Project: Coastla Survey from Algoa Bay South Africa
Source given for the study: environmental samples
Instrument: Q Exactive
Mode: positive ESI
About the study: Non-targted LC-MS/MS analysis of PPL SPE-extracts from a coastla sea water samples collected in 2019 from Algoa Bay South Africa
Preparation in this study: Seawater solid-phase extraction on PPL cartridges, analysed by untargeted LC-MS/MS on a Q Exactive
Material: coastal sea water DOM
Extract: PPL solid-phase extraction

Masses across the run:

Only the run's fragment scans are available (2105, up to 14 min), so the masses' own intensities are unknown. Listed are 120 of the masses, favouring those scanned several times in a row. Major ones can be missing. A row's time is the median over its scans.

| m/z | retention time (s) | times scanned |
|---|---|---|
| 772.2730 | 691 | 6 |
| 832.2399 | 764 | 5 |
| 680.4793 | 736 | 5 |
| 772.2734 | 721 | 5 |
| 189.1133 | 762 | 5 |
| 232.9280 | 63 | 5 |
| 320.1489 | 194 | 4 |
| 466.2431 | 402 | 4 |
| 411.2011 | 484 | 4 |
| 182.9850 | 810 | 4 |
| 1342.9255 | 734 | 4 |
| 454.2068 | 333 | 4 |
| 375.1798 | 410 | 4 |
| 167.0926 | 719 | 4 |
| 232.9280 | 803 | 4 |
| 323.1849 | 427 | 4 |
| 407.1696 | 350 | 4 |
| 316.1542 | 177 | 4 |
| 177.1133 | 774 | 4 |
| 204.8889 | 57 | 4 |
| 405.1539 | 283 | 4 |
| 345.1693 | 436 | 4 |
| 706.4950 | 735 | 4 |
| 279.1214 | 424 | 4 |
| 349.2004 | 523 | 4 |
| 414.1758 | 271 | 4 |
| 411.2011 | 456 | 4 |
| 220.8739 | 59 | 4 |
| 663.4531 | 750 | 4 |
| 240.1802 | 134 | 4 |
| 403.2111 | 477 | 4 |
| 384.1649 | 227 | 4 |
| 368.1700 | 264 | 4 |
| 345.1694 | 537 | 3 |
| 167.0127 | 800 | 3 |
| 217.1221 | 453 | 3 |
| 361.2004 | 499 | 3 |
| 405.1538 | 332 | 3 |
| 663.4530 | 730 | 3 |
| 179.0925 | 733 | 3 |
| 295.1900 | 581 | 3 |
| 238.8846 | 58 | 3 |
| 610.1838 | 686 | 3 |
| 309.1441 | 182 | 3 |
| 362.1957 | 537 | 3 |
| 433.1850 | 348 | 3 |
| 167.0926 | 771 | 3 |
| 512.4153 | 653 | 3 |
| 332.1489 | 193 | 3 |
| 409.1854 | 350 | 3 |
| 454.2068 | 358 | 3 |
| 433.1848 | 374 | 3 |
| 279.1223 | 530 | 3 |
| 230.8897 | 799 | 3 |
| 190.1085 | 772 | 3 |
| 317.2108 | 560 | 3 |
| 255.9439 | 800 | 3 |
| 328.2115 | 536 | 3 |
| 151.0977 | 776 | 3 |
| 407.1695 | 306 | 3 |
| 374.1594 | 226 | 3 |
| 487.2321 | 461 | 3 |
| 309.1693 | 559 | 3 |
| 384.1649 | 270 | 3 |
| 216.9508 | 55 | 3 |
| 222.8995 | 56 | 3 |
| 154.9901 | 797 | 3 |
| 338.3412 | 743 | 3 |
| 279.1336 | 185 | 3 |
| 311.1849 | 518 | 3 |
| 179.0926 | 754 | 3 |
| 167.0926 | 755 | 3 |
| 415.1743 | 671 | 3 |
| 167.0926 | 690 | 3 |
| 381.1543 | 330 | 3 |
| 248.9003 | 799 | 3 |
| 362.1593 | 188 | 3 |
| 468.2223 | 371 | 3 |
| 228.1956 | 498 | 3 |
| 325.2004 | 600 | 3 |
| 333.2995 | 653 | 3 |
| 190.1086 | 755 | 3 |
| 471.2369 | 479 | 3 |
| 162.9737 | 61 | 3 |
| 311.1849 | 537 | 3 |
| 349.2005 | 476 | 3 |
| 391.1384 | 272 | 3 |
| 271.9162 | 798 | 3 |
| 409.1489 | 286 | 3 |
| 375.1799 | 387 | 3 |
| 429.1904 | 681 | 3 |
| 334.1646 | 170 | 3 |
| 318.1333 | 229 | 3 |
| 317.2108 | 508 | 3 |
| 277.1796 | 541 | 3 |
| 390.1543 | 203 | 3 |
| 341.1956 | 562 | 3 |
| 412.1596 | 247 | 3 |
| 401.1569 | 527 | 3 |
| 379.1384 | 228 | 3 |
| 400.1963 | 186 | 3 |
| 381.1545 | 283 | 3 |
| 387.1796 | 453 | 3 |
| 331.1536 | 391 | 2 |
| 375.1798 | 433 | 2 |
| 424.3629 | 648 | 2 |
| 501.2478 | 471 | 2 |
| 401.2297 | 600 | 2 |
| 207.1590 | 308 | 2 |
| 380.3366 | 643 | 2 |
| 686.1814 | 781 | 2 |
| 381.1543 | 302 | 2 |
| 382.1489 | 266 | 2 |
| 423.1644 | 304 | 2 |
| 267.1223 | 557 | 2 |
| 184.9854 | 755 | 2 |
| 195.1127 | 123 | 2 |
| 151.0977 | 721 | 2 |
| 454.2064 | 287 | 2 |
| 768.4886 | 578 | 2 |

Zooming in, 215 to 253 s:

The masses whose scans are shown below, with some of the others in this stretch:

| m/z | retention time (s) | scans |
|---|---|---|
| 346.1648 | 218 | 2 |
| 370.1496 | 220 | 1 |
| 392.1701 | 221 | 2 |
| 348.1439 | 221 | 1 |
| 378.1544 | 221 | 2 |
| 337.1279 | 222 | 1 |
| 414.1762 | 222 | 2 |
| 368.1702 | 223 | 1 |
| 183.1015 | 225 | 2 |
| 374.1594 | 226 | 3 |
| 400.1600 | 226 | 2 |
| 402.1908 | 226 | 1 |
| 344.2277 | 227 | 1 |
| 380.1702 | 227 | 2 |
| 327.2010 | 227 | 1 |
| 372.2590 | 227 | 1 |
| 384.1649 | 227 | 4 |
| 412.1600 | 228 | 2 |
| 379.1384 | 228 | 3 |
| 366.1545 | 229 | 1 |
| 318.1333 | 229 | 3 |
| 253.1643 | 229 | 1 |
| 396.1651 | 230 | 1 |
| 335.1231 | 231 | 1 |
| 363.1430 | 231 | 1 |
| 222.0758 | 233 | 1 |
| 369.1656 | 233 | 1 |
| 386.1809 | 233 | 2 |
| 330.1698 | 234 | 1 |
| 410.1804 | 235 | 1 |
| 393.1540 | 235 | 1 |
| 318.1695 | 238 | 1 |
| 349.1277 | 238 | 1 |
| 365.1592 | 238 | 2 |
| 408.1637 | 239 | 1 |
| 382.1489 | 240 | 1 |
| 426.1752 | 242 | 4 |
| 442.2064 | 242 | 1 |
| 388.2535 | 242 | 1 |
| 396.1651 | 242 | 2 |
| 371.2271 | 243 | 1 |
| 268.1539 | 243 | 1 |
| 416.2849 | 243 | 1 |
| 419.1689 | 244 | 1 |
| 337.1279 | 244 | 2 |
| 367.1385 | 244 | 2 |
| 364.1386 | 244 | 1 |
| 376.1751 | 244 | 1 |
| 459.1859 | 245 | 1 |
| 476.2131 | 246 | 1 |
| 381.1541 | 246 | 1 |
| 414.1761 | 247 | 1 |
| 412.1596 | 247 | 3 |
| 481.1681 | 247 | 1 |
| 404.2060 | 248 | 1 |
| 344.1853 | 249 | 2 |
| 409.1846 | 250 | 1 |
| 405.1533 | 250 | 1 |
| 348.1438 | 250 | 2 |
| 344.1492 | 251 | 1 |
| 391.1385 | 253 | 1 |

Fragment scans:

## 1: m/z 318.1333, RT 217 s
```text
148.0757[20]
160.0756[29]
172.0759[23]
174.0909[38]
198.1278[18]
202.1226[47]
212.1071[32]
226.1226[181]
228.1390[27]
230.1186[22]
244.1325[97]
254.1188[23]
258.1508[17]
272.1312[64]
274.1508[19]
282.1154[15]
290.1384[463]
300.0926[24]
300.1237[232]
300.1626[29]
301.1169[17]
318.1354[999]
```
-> Composition C17H20NO5+; not identified further. Estimated probability 1.00.
Peaks:
- 148.0757 C9H10NO+ loss of C8H10O4
- 160.0756 C10H10NO+ loss of C7H10O4
- 172.0759 C11H10NO+ loss of C6H10O4
- 174.0909 C11H12NO+ loss of C6H8O4
- 202.1226 C13H16NO+ loss of C4H4O4
- 212.1071 C14H14NO+ loss of C3H6O4
- 226.1226 C15H16NO+ loss of C2H4O4
- 228.1390 C15H18NO+ loss of C2H2O4
- 230.1186 C14H16NO2+ loss of C3H4O3
- 254.1188 C16H16NO2+ loss of CH2O2 + H2O
- 290.1384 C16H20NO4+ loss of CO
- 300.1237 C17H18NO4+ loss of H2O
- 318.1354 precursor

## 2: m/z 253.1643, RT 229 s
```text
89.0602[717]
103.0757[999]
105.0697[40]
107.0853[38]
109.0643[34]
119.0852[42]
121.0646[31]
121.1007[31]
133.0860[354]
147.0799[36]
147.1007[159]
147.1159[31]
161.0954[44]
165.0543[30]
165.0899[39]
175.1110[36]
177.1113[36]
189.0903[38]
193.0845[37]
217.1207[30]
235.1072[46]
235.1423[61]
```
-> Likely 2,5,8,11,14-Pentaoxahexadecan-16-ol, COCCOCCOCCOCCOCCO (C11H24O6, [M+H]+). Estimated probability 0.80. Likely class: Organooxygen compounds.
Peaks:
- 89.0602 C4H9O2+ loss of C7H16O4
- 103.0757 C5H11O2+ (*CCOCCOC)
- 119.0852 C9H11+
- 133.0860 C6H13O3+ loss of C5H12O3
Ranked candidates for C11H24O6 [M+H]+:
- 2,5,8,11,14-Pentaoxahexadecan-16-ol, COCCOCCOCCOCCOCCO: 0.80
- other: 0.20

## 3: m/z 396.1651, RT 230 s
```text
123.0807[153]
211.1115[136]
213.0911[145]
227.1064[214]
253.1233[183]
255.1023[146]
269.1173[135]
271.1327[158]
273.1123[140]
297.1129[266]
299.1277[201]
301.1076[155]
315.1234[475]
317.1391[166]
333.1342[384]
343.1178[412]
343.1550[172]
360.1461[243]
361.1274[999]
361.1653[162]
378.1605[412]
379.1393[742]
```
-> Neutral losses: NH3 to 379.1393, 2 H2O to 360.1461. Fragments with one fitting formula: 123.0807 C8H11O+. No confident formula. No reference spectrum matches.

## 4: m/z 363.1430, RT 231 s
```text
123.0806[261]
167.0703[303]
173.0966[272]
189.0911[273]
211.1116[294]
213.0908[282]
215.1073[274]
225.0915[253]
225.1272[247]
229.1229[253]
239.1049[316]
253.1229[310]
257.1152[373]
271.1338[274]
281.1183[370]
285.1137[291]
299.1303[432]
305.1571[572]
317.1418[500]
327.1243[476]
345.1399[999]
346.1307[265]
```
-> Ion formula probably C19H23O7+. Estimated probability 0.85.
Peaks:
- 123.0806 C8H11O+
- 167.0703 C9H11O3+ loss of C10H12O4
- 173.0966 C12H13O+ loss of C7H10O6
- 189.0911 C12H13O2+ loss of C7H10O5
- 211.1116 C15H15O+ loss of C4H8O6
- 213.0908 C14H13O2+ loss of C5H10O5
- 215.1073 C14H15O2+ loss of C5H8O5
- 225.0915 C15H13O2+ loss of C4H10O5
- 225.1272 C16H17O+ loss of C3H6O6
- 229.1229 C15H17O2+ loss of C4H6O5
- 253.1229 C17H17O2+ loss of C2H6O5
- 271.1338 C17H19O3+ loss of C2H4O4
- 281.1183 C18H17O3+
- 327.1243 C19H19O5+ loss of 2 H2O

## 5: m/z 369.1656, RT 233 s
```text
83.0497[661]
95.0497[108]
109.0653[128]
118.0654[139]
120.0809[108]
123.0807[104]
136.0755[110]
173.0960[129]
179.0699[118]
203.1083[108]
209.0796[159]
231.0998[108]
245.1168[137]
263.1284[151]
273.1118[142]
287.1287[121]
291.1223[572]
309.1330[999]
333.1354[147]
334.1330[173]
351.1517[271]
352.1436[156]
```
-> Formula candidates: C17H25N2O7+ 0.73. If right, neutral C17H24N2O7, [M+H]+. Assuming C17H25N2O7+: fragments: 309.1330 C16H21O6+, 291.1223 C16H19O5+, 273.1118 C16H17O4+, 263.1284 C15H19O4+, 245.1168 C15H17O3+, 179.0699 C10H11O3+, 173.0960 C12H13O+, 136.0755 C8H10NO+, 123.0807 C8H11O+, 120.0809 C8H10N+, 118.0654 C8H8N+, 109.0653 C7H9O+, 95.0497 C6H7O+, 83.0497 C5H7O+. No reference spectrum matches.

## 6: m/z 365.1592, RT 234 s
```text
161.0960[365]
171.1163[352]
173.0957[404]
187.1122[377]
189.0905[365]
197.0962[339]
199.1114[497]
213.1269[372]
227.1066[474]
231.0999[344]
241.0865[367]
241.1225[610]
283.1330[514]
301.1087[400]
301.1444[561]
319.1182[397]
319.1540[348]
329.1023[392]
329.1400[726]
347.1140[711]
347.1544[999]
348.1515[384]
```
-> Neutral losses: 2 H2O to 329.1400, CH2O2 to 319.1540, C2H6O to 319.1182, CH2O2 + H2O to 301.1444. Fragments with one fitting formula: 161.0960 C11H13O+. No confident formula. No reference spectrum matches.

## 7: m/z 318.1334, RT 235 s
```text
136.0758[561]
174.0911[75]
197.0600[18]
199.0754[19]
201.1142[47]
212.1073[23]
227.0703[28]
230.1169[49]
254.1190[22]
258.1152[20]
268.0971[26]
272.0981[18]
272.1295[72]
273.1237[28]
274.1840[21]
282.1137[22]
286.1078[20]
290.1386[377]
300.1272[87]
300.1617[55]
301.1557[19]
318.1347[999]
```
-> Likely formula C17H19NO5 ([M+H]+, ion C17H20NO5+). Estimated probability 0.83.
Peaks:
- 136.0758 C8H10NO+ loss of C9H10O4
- 174.0911 C11H12NO+ loss of C6H8O4
- 212.1073 C14H14NO+ loss of C3H6O4
- 227.0703 C14H11O3+ loss of C3H9NO2
- 254.1190 C16H16NO2+ loss of CH2O2 + H2O
- 268.0971 C16H14NO3+
- 272.1295 C16H18NO3+ loss of CH2O2
- 290.1386 C16H20NO4+ loss of CO
- 318.1347 precursor

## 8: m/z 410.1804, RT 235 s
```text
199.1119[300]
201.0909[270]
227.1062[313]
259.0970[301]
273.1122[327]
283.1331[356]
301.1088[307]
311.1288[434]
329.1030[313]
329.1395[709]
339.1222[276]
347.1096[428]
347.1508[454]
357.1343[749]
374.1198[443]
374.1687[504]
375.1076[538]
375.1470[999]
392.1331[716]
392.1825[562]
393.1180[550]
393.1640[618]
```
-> No confident formula. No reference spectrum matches.

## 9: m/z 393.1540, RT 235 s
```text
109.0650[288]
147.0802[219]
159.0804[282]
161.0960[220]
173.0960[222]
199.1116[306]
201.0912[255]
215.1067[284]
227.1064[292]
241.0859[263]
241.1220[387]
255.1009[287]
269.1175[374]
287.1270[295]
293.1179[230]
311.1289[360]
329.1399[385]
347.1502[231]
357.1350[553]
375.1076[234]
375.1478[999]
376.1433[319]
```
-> Neutral losses: 2 H2O to 357.1350, CH2O2 to 347.1502, CH2O2 + H2O to 329.1399. Fragments with one fitting formula: 147.0802 C10H11O+, 109.0650 C7H9O+. No confident formula. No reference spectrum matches.

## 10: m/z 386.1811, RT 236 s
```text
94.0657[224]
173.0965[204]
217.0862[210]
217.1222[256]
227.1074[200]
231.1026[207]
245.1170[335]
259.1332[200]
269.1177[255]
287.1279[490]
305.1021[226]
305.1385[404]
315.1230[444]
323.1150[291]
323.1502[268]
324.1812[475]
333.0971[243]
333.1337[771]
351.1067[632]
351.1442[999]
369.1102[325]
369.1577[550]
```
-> Composition C18H28NO8+; not identified further. Estimated probability 1.00.
Peaks:
- 173.0965 C12H13O+
- 217.1222 C14H17O2+ loss of C4H11NO6
- 227.1074 C15H15O2+
- 245.1170 C15H17O3+
- 259.1332 C16H19O3+
- 269.1177 C17H17O3+
- 287.1279 C17H19O4+
- 305.1021 C16H17O6+
- 305.1385 C17H21O5+
- 315.1230 C18H19O5+
- 323.1502 C17H23O6+ loss of CH5NO2
- 324.1812 C17H26NO5+ loss of CH2O3
- 333.1337 C18H21O6+ loss of 2 H2O + NH3
- 351.1442 C18H23O7+ loss of H2O + NH3

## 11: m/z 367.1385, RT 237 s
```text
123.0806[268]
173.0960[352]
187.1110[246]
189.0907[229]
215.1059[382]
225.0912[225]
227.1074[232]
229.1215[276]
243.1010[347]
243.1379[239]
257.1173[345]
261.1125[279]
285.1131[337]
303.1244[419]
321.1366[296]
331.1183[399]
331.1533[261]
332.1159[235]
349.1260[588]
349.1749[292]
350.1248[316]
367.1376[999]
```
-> Composition C18H23O8+; not identified further. Estimated probability 0.93.
Peaks:
- 123.0806 C8H11O+
- 173.0960 C12H13O+ loss of C6H10O7
- 189.0907 C12H13O2+ loss of C6H10O6
- 225.0912 C15H13O2+
- 227.1074 C15H15O2+ loss of C3H8O6
- 243.1010 C15H15O3+ loss of C3H8O5
- 243.1379 C16H19O2+ loss of C2H4O6
- 257.1173 C16H17O3+ loss of C2H6O5
- 261.1125 C15H17O4+ loss of C3H6O4
- 285.1131 C17H17O4+
- 331.1183 C18H19O6+ loss of 2 H2O
- 367.1376 precursor

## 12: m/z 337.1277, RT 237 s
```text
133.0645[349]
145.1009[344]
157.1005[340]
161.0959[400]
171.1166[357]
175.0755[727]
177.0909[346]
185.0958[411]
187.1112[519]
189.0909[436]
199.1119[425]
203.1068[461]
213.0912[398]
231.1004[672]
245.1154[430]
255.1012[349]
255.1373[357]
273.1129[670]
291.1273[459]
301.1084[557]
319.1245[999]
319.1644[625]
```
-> Composition C17H21O7+; not identified further. Estimated probability 0.91.
Peaks:
- 133.0645 C9H9O+
- 145.1009 C11H13+ loss of C6H8O7
- 157.1005 C12H13+ loss of C5H8O7
- 161.0959 C11H13O+ loss of C6H8O6
- 171.1166 C13H15+ loss of C4H6O7
- 175.0755 C11H11O2+ loss of C6H10O5
- 177.0909 C11H13O2+ loss of C6H8O5
- 185.0958 C13H13O+ loss of C4H8O6
- 187.1112 C13H15O+ loss of C4H6O6
- 189.0909 C12H13O2+ loss of C5H8O5
- 199.1119 C14H15O+ loss of C3H6O6
- 203.1068 C13H15O2+ loss of C4H6O5
- 213.0912 C14H13O2+ loss of C3H8O5
- 255.1012 C16H15O3+
- 273.1129 C16H17O4+ loss of CH2O2 + H2O
- 301.1084 C17H17O5+ loss of 2 H2O

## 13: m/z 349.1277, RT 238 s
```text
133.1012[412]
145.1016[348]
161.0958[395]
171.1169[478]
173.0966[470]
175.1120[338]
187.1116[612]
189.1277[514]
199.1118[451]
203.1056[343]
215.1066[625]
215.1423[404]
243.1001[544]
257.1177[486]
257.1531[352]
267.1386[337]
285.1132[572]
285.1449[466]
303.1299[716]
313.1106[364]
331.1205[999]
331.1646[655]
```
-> Likely formula C18H20O7 ([M+H]+, ion C18H21O7+). Estimated probability 0.91.
Peaks:
- 133.1012 C10H13+
- 145.1016 C11H13+
- 161.0958 C11H13O+ loss of C7H8O6
- 171.1169 C13H15+ loss of C5H6O7
- 173.0966 C12H13O+ loss of C6H8O6
- 175.1120 C12H15O+ loss of C6H6O6
- 187.1116 C13H15O+ loss of C5H6O6
- 189.1277 C13H17O+ loss of C5H4O6
- 199.1118 C14H15O+ loss of C4H6O6
- 215.1066 C14H15O2+ loss of C4H6O5
- 257.1177 C16H17O3+ loss of C2H4O4
- 285.1132 C17H17O4+ loss of CH2O2 + H2O

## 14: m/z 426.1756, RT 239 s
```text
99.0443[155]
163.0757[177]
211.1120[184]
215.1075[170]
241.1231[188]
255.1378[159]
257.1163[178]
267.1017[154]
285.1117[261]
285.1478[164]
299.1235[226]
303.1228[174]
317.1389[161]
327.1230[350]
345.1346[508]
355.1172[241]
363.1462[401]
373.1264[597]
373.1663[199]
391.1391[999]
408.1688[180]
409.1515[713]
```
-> Ion formula probably C20H28NO9+. This ion alone may not settle the call. Estimated probability 0.57.
Peaks:
- 99.0443 C5H7O2+
- 163.0757 C10H11O2+
- 211.1120 C15H15O+
- 215.1075 C14H15O2+
- 241.1231 C16H17O2+ loss of C4H11NO7
- 255.1378 C17H19O2+ loss of C3H9NO7
- 267.1017 C17H15O3+
- 285.1117 C17H17O4+
- 303.1228 C17H19O5+ loss of C3H9NO4
- 317.1389 C18H21O5+ loss of C2H7NO4
- 327.1230 C19H19O5+
- 345.1346 C19H21O6+
- 355.1172 C20H19O6+
- 391.1391 C20H23O8+ loss of H2O + NH3
- 409.1515 C20H25O9+ loss of NH3

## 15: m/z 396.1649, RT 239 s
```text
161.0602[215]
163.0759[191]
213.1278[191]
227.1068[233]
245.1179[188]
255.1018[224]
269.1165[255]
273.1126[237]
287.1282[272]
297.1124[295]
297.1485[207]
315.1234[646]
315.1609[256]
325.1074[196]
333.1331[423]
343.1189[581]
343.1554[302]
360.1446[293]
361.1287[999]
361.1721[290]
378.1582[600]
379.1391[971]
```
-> Neutral losses: NH3 to 379.1391, H2O + NH3 to 361.1287, 2 H2O to 360.1446. Formula candidates: C19H26NO8+ 0.90. Assuming C19H26NO8+: fragments: 379.1391 C19H23O8+, 361.1287 C19H21O7+, 360.1446 C19H22NO6+, 343.1189 C19H19O6+, 333.1331 C18H21O6+, 325.1074 C19H17O5+, 315.1234 C18H19O5+, 297.1124 C18H17O4+, 287.1282 C17H19O4+, 273.1126 C16H17O4+, 255.1018 C16H15O3+, 245.1179 C15H17O3+, 227.1068 C15H15O2+, 213.1278 C15H17O+, 163.0759 C10H11O2+, 161.0602 C10H9O2+. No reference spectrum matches.

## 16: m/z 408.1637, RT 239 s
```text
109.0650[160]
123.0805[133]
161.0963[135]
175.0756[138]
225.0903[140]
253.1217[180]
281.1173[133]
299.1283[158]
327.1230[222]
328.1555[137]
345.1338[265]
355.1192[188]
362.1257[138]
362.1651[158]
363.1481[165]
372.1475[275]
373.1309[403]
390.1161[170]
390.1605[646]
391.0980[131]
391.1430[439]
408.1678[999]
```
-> Ion formula probably C20H26NO8+. This scan alone may not settle the call.

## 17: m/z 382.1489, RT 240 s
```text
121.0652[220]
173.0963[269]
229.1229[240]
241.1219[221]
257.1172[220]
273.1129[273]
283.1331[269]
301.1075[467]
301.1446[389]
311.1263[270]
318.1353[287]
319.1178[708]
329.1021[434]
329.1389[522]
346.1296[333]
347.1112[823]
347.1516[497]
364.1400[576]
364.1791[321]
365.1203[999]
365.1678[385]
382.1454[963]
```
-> Neutral losses: H2O to 364.1400, 2 H2O to 346.1296. Fragments with one fitting formula: 121.0652 C8H9O+. No confident formula. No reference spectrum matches.

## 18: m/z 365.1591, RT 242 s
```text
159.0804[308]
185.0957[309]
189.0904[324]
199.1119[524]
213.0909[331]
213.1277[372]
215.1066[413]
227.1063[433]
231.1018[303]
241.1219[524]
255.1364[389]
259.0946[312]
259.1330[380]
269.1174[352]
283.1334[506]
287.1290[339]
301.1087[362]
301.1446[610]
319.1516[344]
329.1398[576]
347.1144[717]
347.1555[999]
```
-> Likely formula C19H24O7 ([M+H]+, ion C19H25O7+). Estimated probability 0.86.
Peaks:
- 159.0804 C11H11O+
- 185.0957 C13H13O+ loss of C6H12O6
- 189.0904 C12H13O2+ loss of C7H12O5
- 199.1119 C14H15O+ loss of C5H10O6
- 213.0909 C14H13O2+ loss of C5H12O5
- 213.1277 C15H17O+ loss of C4H8O6
- 215.1066 C14H15O2+ loss of C5H10O5
- 227.1063 C15H15O2+ loss of C4H10O5
- 231.1018 C14H15O3+ loss of C5H10O4
- 241.1219 C16H17O2+ loss of C3H8O5
- 259.1330 C16H19O3+ loss of C3H6O4
- 269.1174 C17H17O3+
- 283.1334 C18H19O3+
- 287.1290 C17H19O4+ loss of C2H6O3
- 301.1446 C18H21O4+ loss of CH2O2 + H2O
- 329.1398 C19H21O5+ loss of 2 H2O

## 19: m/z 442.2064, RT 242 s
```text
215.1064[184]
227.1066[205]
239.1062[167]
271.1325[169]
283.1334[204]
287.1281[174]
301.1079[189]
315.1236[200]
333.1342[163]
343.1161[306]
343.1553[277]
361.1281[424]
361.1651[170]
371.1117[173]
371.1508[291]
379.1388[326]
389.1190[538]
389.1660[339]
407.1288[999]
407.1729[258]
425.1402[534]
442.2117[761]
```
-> No confident formula. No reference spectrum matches.

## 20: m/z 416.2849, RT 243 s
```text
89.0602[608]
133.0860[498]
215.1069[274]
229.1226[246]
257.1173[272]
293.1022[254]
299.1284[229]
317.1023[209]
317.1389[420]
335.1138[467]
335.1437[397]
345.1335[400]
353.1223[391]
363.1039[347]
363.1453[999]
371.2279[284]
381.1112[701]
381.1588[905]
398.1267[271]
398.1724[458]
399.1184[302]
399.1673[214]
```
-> Neutral losses: C2H7N to 371.2279. Fragments with one fitting formula: 133.0860 C6H13O3+, 89.0602 C4H9O2+. Possible markers: 133.0860 (polyethylene glycol unit), 89.0602 (polyethylene glycol unit). No confident formula. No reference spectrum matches.

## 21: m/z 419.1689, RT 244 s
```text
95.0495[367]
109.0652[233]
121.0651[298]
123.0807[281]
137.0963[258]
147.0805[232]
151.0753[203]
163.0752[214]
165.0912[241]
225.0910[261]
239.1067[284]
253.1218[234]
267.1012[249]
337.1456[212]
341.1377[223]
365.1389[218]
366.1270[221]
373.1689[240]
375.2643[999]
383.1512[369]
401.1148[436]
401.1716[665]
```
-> Neutral losses: 3 H2O to 365.1389, C6H12O6 to 239.1067. Fragments with one fitting formula: 137.0963 C9H13O+, 123.0807 C8H11O+, 121.0651 C8H9O+, 109.0652 C7H9O+, 95.0495 C6H7O+. No confident formula. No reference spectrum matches.

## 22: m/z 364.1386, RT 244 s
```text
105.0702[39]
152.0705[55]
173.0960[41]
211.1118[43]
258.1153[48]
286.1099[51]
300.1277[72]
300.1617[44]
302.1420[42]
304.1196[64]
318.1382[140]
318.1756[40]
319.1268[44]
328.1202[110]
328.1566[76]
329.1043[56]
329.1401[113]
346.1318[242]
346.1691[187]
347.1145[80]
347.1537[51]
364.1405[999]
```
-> Likely formula C18H21NO7 ([M+H]+, ion C18H22NO7+).

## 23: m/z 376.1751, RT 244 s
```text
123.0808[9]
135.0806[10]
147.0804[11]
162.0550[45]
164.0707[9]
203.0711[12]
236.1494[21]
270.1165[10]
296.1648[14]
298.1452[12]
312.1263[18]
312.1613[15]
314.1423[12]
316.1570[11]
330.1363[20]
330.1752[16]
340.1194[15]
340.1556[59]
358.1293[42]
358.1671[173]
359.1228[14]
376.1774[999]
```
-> Ion formula probably C20H26NO6+.

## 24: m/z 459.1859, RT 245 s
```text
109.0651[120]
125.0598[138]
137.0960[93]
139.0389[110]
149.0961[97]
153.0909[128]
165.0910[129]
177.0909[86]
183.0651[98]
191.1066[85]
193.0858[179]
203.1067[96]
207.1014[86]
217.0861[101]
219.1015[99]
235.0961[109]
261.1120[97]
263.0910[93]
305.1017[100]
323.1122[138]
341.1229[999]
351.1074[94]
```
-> Ion formula probably C21H31O11+. Estimated probability 0.81.
Peaks:
- 109.0651 C7H9O+
- 125.0598 C7H9O2+
- 137.0960 C9H13O+
- 139.0389 C7H7O3+
- 149.0961 C10H13O+
- 153.0909 C9H13O2+
- 165.0910 C10H13O2+
- 177.0909 C11H13O2+
- 183.0651 C9H11O4+
- 191.1066 C12H15O2+
- 193.0858 C11H13O3+
- 203.1067 C13H15O2+
- 207.1014 C12H15O3+
- 217.0861 C13H13O3+
- 219.1015 C13H15O3+
- 235.0961 C13H15O4+
- 261.1120 C15H17O4+ loss of C6H14O7
- 263.0910 C14H15O5+ loss of C7H16O6
- 323.1122 C16H19O7+ loss of C5H12O4
- 341.1229 C16H21O8+ loss of C5H10O3

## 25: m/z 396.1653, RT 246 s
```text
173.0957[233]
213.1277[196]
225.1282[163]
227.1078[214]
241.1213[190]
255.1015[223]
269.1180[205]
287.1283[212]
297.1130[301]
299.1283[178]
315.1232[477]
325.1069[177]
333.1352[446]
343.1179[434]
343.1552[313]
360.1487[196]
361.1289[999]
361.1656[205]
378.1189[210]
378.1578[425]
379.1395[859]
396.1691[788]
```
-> Neutral losses: NH3 to 379.1395, H2O + NH3 to 361.1289. Formula candidates: C19H26NO8+ 0.78. Assuming C19H26NO8+: fragments: 379.1395 C19H23O8+, 361.1289 C19H21O7+, 343.1179 C19H19O6+, 325.1069 C19H17O5+, 315.1232 C18H19O5+, 299.1283 C18H19O4+, 297.1130 C18H17O4+, 287.1283 C17H19O4+, 269.1180 C17H17O3+, 255.1015 C16H15O3+, 227.1078 C15H15O2+, 225.1282 C16H17O+, 213.1277 C15H17O+, 173.0957 C12H13O+. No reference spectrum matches.

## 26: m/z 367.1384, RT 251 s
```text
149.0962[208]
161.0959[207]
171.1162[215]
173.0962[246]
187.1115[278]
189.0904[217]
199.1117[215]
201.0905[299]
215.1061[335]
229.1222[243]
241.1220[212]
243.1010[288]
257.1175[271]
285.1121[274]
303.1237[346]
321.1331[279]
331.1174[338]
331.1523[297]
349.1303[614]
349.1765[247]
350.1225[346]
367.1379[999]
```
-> Likely formula C18H22O8 ([M+H]+, ion C18H23O8+). Estimated probability 0.92.
Peaks:
- 149.0962 C10H13O+
- 161.0959 C11H13O+
- 171.1162 C13H15+ loss of C5H8O8
- 173.0962 C12H13O+ loss of C6H10O7
- 187.1115 C13H15O+ loss of C5H8O7
- 189.0904 C12H13O2+ loss of C6H10O6
- 199.1117 C14H15O+ loss of C4H8O7
- 201.0905 C13H13O2+ loss of C5H10O6
- 215.1061 C14H15O2+ loss of C4H8O6
- 229.1222 C15H17O2+ loss of C3H6O6
- 241.1220 C16H17O2+ loss of C2H6O6
- 243.1010 C15H15O3+ loss of C3H8O5
- 257.1175 C16H17O3+ loss of C2H6O5
- 285.1121 C17H17O4+
- 303.1237 C17H19O5+ loss of CH2O2 + H2O
- 321.1331 C17H21O6+ loss of CH2O2
- 331.1174 C18H19O6+ loss of 2 H2O
- 367.1379 precursor

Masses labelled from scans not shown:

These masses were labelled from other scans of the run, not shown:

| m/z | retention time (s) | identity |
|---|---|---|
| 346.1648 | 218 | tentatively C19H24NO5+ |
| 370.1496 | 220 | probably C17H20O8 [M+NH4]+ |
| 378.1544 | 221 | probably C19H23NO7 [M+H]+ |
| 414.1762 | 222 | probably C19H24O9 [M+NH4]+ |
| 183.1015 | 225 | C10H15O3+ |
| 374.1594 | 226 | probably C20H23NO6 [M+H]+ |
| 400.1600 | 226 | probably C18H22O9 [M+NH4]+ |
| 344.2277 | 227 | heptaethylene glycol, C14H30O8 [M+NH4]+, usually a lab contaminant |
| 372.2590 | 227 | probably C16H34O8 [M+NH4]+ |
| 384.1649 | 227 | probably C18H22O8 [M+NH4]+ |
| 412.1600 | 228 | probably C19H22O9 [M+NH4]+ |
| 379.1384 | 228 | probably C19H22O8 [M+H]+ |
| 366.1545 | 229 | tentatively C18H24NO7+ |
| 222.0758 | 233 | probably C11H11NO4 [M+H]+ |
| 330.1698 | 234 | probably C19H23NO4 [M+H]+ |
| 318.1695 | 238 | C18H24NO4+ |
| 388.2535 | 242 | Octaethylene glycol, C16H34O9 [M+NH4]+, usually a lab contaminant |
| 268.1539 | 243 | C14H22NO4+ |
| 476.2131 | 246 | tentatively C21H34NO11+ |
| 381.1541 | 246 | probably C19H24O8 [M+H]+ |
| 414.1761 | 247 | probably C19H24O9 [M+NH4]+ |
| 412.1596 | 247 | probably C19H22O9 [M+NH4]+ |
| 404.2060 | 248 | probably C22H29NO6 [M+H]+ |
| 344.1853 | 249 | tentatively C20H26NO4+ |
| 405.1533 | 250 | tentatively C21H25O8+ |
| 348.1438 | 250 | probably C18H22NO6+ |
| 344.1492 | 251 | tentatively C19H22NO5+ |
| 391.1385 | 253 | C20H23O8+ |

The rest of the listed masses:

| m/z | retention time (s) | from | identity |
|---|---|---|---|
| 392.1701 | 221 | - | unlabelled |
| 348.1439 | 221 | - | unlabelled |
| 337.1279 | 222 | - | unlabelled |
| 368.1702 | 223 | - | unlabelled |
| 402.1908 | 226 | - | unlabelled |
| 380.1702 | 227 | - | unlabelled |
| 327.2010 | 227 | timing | probably [M+H]+ of the molecule that gives 344.2277 (heptaethylene glycol), usually a lab contaminant |
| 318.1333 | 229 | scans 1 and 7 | probably C17H19NO5 [M+H]+ |
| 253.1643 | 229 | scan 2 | likely 2,5,8,11,14-Pentaoxahexadecan-16-ol, C11H24O6 [M+H]+, usually a lab contaminant |
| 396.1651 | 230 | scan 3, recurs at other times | unlabelled (perhaps background, or a peak's tail) |
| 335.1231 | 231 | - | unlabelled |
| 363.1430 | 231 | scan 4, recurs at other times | tentatively C19H23O7+ (perhaps background, or a peak's tail) |
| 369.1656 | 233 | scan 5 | unlabelled |
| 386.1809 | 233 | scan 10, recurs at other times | C18H28NO8+ (perhaps background, or a peak's tail) |
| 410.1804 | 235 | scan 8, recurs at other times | unlabelled (perhaps background, or a peak's tail) |
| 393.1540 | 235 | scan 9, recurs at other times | unlabelled (perhaps background, or a peak's tail) |
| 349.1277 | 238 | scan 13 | probably C18H20O7 [M+H]+ |
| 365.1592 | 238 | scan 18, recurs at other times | probably C19H24O7 [M+H]+ (perhaps background, or a peak's tail) |
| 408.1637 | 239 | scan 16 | tentatively C20H26NO8+ |
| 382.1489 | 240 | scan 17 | unlabelled |
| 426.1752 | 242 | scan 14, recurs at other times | tentatively C20H28NO9+ (perhaps background, or a peak's tail) |
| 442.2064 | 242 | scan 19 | unlabelled |
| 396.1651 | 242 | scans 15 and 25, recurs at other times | unlabelled (perhaps background, or a peak's tail) |
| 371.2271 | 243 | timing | probably [M+H]+ of the molecule that gives 388.2535 (Octaethylene glycol), usually a lab contaminant |
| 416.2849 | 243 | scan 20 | unlabelled |
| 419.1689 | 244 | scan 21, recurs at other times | unlabelled (perhaps background, or a peak's tail) |
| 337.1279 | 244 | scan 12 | C17H21O7+ |
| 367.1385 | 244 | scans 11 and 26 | probably C18H22O8 [M+H]+ |
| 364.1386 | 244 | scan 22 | probably C18H21NO7 [M+H]+ |
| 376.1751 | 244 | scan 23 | tentatively C20H26NO6+ |
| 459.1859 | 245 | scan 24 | tentatively C21H31O11+ |
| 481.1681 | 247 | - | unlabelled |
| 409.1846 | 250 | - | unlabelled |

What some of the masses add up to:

- At 227 s, 2 masses probably come from one molecule, heptaethylene glycol (C14H30O8), usually a lab contaminant: 344.2277 [M+NH4]+ and 327.2010 [M+H]+.
- At 242 s, 2 masses probably come from one molecule, Octaethylene glycol (C16H34O9), usually a lab contaminant: 388.2535 [M+NH4]+ and 371.2271 [M+H]+.